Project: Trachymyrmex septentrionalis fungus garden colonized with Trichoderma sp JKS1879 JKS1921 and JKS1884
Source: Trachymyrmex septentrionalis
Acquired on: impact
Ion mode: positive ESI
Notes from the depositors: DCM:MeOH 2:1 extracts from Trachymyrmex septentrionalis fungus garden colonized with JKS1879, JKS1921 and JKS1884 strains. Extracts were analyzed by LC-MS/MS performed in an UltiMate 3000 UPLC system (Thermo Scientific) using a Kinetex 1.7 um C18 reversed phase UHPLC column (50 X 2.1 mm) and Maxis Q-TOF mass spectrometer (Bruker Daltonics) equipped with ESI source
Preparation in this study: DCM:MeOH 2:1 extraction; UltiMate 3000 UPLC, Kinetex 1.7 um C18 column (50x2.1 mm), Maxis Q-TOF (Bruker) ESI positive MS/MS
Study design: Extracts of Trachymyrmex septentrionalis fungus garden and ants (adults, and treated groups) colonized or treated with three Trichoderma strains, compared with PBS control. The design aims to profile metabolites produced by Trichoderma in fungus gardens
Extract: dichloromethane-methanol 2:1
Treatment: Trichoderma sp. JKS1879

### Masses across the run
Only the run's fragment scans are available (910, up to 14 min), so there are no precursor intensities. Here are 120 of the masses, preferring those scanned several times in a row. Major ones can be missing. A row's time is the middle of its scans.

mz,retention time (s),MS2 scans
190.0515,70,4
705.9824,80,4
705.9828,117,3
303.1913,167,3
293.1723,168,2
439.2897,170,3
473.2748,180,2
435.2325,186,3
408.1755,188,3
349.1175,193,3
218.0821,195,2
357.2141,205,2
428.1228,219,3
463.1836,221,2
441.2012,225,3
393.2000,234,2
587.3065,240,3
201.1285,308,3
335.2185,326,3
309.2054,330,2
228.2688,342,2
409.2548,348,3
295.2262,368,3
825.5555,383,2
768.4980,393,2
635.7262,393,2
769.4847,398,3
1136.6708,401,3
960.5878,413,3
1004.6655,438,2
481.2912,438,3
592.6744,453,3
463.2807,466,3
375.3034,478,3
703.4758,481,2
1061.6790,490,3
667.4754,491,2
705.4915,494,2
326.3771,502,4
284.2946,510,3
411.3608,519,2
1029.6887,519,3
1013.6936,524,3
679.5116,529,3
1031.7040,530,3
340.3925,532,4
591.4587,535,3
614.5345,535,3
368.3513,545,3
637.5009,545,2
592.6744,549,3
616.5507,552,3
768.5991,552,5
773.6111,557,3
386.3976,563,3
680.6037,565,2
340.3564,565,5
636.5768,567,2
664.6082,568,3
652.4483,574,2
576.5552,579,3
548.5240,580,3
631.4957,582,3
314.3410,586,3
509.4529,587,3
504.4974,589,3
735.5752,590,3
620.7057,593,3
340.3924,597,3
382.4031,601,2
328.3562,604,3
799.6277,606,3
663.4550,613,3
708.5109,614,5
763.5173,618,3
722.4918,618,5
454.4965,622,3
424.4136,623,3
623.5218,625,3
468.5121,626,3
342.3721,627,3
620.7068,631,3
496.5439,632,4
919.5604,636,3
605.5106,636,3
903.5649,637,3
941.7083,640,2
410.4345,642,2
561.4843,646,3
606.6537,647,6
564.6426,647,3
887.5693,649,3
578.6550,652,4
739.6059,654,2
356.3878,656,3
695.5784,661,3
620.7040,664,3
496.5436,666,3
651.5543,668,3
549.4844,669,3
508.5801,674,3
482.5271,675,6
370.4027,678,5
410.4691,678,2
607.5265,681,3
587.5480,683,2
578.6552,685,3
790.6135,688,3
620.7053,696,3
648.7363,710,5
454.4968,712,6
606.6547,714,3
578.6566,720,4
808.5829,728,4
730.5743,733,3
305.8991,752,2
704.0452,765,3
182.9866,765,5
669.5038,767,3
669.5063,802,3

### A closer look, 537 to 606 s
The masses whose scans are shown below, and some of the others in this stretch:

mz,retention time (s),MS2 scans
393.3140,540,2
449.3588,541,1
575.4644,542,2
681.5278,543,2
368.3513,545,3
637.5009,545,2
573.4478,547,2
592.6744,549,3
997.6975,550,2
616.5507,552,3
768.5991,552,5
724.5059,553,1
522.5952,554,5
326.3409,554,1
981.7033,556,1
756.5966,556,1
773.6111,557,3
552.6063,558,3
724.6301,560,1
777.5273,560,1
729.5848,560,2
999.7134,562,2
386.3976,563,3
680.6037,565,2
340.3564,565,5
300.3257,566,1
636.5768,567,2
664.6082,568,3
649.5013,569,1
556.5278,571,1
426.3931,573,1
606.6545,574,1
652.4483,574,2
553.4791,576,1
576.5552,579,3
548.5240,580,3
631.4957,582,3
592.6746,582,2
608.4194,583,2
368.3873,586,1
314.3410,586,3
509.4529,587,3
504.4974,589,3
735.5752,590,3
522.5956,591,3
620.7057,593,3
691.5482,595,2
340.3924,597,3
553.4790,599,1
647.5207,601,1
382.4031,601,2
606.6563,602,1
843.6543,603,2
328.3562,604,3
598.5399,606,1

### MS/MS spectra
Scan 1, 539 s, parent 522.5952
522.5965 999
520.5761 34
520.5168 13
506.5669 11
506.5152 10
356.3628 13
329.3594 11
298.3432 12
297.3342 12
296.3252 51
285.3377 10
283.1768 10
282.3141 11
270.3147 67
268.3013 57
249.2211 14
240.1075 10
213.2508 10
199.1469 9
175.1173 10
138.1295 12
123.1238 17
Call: Tentative composition C36H76N+.

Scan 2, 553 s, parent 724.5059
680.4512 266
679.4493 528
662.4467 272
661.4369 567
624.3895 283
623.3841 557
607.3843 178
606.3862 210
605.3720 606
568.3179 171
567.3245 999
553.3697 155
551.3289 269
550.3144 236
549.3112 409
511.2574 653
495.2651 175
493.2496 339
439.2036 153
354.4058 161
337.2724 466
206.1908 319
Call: Precursor loses C2H7N to 679.4493. Formula: undetermined. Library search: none.

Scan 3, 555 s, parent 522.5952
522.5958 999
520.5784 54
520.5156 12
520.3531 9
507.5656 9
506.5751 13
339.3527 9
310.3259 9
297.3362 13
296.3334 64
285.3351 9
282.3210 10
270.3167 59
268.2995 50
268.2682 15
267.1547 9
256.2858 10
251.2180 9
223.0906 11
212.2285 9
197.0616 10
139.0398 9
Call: Ion formula C36H76N+; adduct and structure open.

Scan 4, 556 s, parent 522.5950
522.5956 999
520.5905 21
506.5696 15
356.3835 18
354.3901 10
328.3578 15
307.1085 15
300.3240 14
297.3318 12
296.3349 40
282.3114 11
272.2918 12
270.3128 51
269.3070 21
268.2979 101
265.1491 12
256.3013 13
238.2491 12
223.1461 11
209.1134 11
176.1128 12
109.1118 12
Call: Tentative composition C36H76N+.

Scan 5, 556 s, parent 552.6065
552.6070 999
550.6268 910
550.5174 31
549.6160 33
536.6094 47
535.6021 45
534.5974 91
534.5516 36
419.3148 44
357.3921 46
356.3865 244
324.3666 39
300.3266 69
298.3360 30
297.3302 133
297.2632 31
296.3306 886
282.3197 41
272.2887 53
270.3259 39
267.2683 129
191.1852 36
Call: Tentative composition C37H78NO+.

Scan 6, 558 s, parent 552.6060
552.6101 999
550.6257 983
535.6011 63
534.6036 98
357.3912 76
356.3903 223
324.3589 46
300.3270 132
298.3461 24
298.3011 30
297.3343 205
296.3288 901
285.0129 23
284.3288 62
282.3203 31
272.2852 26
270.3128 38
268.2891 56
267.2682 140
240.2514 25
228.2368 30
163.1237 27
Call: Tentative composition C37H78NO+.

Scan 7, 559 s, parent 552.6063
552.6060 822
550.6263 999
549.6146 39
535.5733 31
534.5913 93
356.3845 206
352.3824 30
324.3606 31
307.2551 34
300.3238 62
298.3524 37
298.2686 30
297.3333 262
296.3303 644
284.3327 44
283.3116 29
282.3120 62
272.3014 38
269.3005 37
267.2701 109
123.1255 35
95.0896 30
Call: Tentative composition C37H78NO+.

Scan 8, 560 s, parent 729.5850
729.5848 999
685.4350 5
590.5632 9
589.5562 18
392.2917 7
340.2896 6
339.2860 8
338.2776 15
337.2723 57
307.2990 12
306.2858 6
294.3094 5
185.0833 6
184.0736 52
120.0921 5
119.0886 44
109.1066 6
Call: Fragments are those of a sphingomyelin. Mass fits SM 36:2;O2, C41H81N2O6P, as [M+H]+.
Annotated peaks:
- m/z 184.0736 C5H15NO4P+
- m/z 307.2990 C21H39O+
- m/z 392.2917 C20H43NO4P+
- m/z 590.5632 C35H77NO3P+

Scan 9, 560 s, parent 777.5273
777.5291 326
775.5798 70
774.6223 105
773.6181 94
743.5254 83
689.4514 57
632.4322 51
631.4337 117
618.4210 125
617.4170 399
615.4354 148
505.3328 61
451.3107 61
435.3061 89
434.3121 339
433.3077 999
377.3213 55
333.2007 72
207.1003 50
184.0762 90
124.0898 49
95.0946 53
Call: Ion formula C43H78KO9+; adduct and structure open. This ion alone may not settle the call. Estimated probability 0.94.
Annotated peaks:
- m/z 333.2007 C22H30K+
- m/z 433.3077 C25H46KO3+
- m/z 451.3107 C26H43O6+
- m/z 505.3328 C28H50KO5+
- m/z 617.4170 C35H62KO6+
- m/z 631.4337 C36H64KO6+
- m/z 777.5291 C43H78KO9+ precursor

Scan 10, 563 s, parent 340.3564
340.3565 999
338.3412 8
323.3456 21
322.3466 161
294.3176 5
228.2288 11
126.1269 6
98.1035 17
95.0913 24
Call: C22H46NO+; most likely C22H45NO as [M+H]+. No structure assigned. Estimated probability 0.91.
Ranked candidates for C22H45NO [M+H]+:
- 0.28 2-[[(Z)-icos-11-enyl]amino]ethanol, CCCCCCCCC=CCCCCCCCCCCNCCO
- 0.06 3-(nonadec-1-enylamino)propan-1-ol, CCCCCCCCCCCCCCCCCC=CNCCCO
- 0.03 CCCCCCCCCCCCCCCCC1CCC(O)C(C)N1 (in silico)
- 0.63 something else
Annotated peaks:
- m/z 322.3466 C22H44N+ loss of H2O
- m/z 340.3565 C22H46NO+ precursor

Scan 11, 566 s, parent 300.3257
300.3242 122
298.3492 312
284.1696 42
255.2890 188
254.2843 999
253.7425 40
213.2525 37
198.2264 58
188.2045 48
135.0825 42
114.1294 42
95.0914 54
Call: Ion formula C19H42NO+; adduct and structure open. Estimated probability 1.00.
Annotated peaks:
- m/z 114.1294 C7H16N+
- m/z 254.2843 C17H36N+ loss of C2H6O
- m/z 300.3242 C19H42NO+ precursor

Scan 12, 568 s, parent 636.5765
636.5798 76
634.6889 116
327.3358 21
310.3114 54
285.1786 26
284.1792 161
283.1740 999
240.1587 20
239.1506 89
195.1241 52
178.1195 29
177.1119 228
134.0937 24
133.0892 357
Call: Tentative composition C36H78NO7+.

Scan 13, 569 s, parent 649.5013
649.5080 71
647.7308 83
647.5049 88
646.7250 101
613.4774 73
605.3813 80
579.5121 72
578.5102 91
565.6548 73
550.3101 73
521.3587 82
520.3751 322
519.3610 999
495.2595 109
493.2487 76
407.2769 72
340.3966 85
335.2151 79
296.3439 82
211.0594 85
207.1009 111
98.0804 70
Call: Tentative composition C37H70NaO7+. A better scan would help confirm this.

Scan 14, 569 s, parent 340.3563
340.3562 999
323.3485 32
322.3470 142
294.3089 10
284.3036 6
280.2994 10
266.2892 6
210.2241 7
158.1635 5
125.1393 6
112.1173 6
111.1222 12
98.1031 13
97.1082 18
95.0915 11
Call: Precursor loses H2O to 322.3470. Formula candidates: C22H46NO+ 0.95. Top candidate: [M+H]+ of C22H45NO. Assuming C22H46NO+: assigned product ions: 322.3470 C22H44N+, 280.2994 C19H38N+, 210.2241 C14H28N+. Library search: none.

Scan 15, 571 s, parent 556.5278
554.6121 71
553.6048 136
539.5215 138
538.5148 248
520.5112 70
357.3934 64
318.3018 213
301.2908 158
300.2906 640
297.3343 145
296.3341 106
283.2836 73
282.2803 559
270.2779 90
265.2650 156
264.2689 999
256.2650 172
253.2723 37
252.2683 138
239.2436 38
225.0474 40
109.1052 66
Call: Probably Cer 34:0;O3, C34H69NO4, as [M+H]+. Estimated probability 0.77.
Annotated peaks:
- m/z 252.2683 C17H34N+
- m/z 256.2650 C16H34NO+
- m/z 264.2689 C18H34N+
- m/z 282.2803 C18H36NO+
- m/z 296.3341 C20H42N+
- m/z 300.2906 C18H38NO2+
- m/z 301.2908 C22H37+
- m/z 318.3018 C18H40NO3+
- m/z 520.5112 C34H66NO2+ loss of 2 H2O

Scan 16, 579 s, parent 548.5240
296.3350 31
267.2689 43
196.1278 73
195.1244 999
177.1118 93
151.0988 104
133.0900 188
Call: C32H70NO5+; most likely C32H66O5 as [M+NH4]+. No structure assigned. Estimated probability 0.76.
Ranked candidates for C32H66O5 [M+NH4]+:
- 0.20 CCCCCCCCCCCCCCCCCCCCCCCCOCCOCCOCCOCCO (in silico)
- 0.80 something else
Annotated peaks:
- m/z 195.1244 C8H19O5+
- m/z 267.2689 C18H35O+

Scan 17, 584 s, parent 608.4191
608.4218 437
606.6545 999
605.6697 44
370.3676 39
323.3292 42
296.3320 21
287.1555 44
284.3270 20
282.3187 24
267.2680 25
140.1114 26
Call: Tentative composition C36H60NNaO3P+. This ion alone may not settle the call.

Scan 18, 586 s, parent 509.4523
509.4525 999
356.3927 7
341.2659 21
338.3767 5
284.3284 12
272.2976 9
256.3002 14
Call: Ion formula C30H62NaO4+; adduct and structure open. This ion alone may not settle the call.

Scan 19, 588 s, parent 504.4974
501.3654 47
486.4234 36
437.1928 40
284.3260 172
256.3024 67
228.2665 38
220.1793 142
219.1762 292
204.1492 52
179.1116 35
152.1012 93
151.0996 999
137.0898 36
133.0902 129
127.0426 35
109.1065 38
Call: Ion formula C30H66NO4+; adduct and structure open. A better scan would help confirm this.

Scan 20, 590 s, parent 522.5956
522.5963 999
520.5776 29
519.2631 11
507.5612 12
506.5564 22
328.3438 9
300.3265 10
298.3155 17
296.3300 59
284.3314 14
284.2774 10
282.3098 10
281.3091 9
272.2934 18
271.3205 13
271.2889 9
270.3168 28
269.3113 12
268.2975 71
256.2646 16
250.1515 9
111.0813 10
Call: Tentative composition C36H76N+.

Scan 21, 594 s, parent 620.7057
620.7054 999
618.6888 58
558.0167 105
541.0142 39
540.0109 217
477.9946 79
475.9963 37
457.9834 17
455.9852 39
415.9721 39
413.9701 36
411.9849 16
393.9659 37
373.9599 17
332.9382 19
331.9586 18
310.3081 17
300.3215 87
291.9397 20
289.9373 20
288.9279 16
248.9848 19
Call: Likely inorganic or metal-containing ion. Estimated probability 0.80.

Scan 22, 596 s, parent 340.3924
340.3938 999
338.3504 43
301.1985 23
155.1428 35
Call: Tentative composition C23H50N+. A better scan would help confirm this.

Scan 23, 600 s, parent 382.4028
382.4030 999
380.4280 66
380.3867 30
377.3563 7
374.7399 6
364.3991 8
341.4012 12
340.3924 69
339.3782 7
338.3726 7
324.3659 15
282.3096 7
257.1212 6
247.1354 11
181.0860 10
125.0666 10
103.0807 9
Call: Tentative composition C25H52NO+. A better scan would help confirm this.

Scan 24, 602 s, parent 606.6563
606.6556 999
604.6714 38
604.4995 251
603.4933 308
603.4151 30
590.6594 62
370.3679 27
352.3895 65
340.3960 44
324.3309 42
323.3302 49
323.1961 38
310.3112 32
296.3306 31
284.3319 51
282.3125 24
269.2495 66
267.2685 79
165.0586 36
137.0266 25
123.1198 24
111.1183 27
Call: Likely siloxane background ion. A better scan would help confirm this. Estimated probability 0.93.

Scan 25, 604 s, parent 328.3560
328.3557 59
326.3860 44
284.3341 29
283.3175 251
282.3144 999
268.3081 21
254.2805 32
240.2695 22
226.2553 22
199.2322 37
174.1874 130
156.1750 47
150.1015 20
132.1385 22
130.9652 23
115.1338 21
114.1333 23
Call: Tentative composition C21H46NO+. Possibly formed in the source.

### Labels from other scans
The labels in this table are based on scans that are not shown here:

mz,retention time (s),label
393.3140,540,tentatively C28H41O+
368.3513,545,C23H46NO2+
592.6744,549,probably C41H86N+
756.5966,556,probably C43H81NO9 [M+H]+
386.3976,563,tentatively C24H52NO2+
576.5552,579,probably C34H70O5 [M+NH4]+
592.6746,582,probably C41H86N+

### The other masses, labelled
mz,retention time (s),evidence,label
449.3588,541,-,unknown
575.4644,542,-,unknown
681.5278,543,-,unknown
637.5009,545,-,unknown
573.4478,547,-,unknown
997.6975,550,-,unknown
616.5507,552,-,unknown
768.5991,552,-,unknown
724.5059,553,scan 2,unknown
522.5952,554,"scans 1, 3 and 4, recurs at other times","tentatively C36H76N+ (perhaps background, or a peak's tail)"
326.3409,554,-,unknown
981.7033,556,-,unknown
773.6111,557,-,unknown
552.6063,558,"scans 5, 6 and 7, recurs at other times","tentatively C37H78NO+ (perhaps background, or a peak's tail)"
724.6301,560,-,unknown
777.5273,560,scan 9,probably C43H78KO9+
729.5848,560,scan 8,"SM 36:2;O2, C41H81N2O6P [M+H]+"
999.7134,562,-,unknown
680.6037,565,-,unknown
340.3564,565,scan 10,probably C22H45NO [M+H]+
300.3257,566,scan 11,C19H42NO+
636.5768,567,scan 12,tentatively C36H78NO7+
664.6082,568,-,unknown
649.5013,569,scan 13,tentatively C37H70NaO7+
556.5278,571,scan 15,"likely Cer 34:0;O3, C34H69NO4 [M+H]+"
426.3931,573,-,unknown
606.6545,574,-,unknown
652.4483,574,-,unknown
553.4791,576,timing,probably [M+Na]+ of the molecule that gives 548.5240 (C32H66O5)
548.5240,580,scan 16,probably C32H66O5 [M+NH4]+
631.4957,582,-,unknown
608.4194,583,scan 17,tentatively C36H60NNaO3P+
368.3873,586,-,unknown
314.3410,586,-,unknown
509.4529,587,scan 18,probably C30H62NaO4+
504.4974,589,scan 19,probably C30H66NO4+
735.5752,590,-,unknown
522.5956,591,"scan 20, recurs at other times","tentatively C36H76N+ (perhaps background, or a peak's tail)"
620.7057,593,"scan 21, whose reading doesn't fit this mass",unknown
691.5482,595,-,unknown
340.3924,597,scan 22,tentatively C23H50N+
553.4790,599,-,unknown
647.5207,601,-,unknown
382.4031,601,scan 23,tentatively C25H52NO+
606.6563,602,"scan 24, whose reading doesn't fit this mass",unknown
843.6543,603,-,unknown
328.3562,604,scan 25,tentatively C21H46NO+
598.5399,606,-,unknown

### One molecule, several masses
- At 580 s, 2 masses probably come from one molecule, C32H66O5: 548.5240 [M+NH4]+ and 553.4791 [M+Na]+.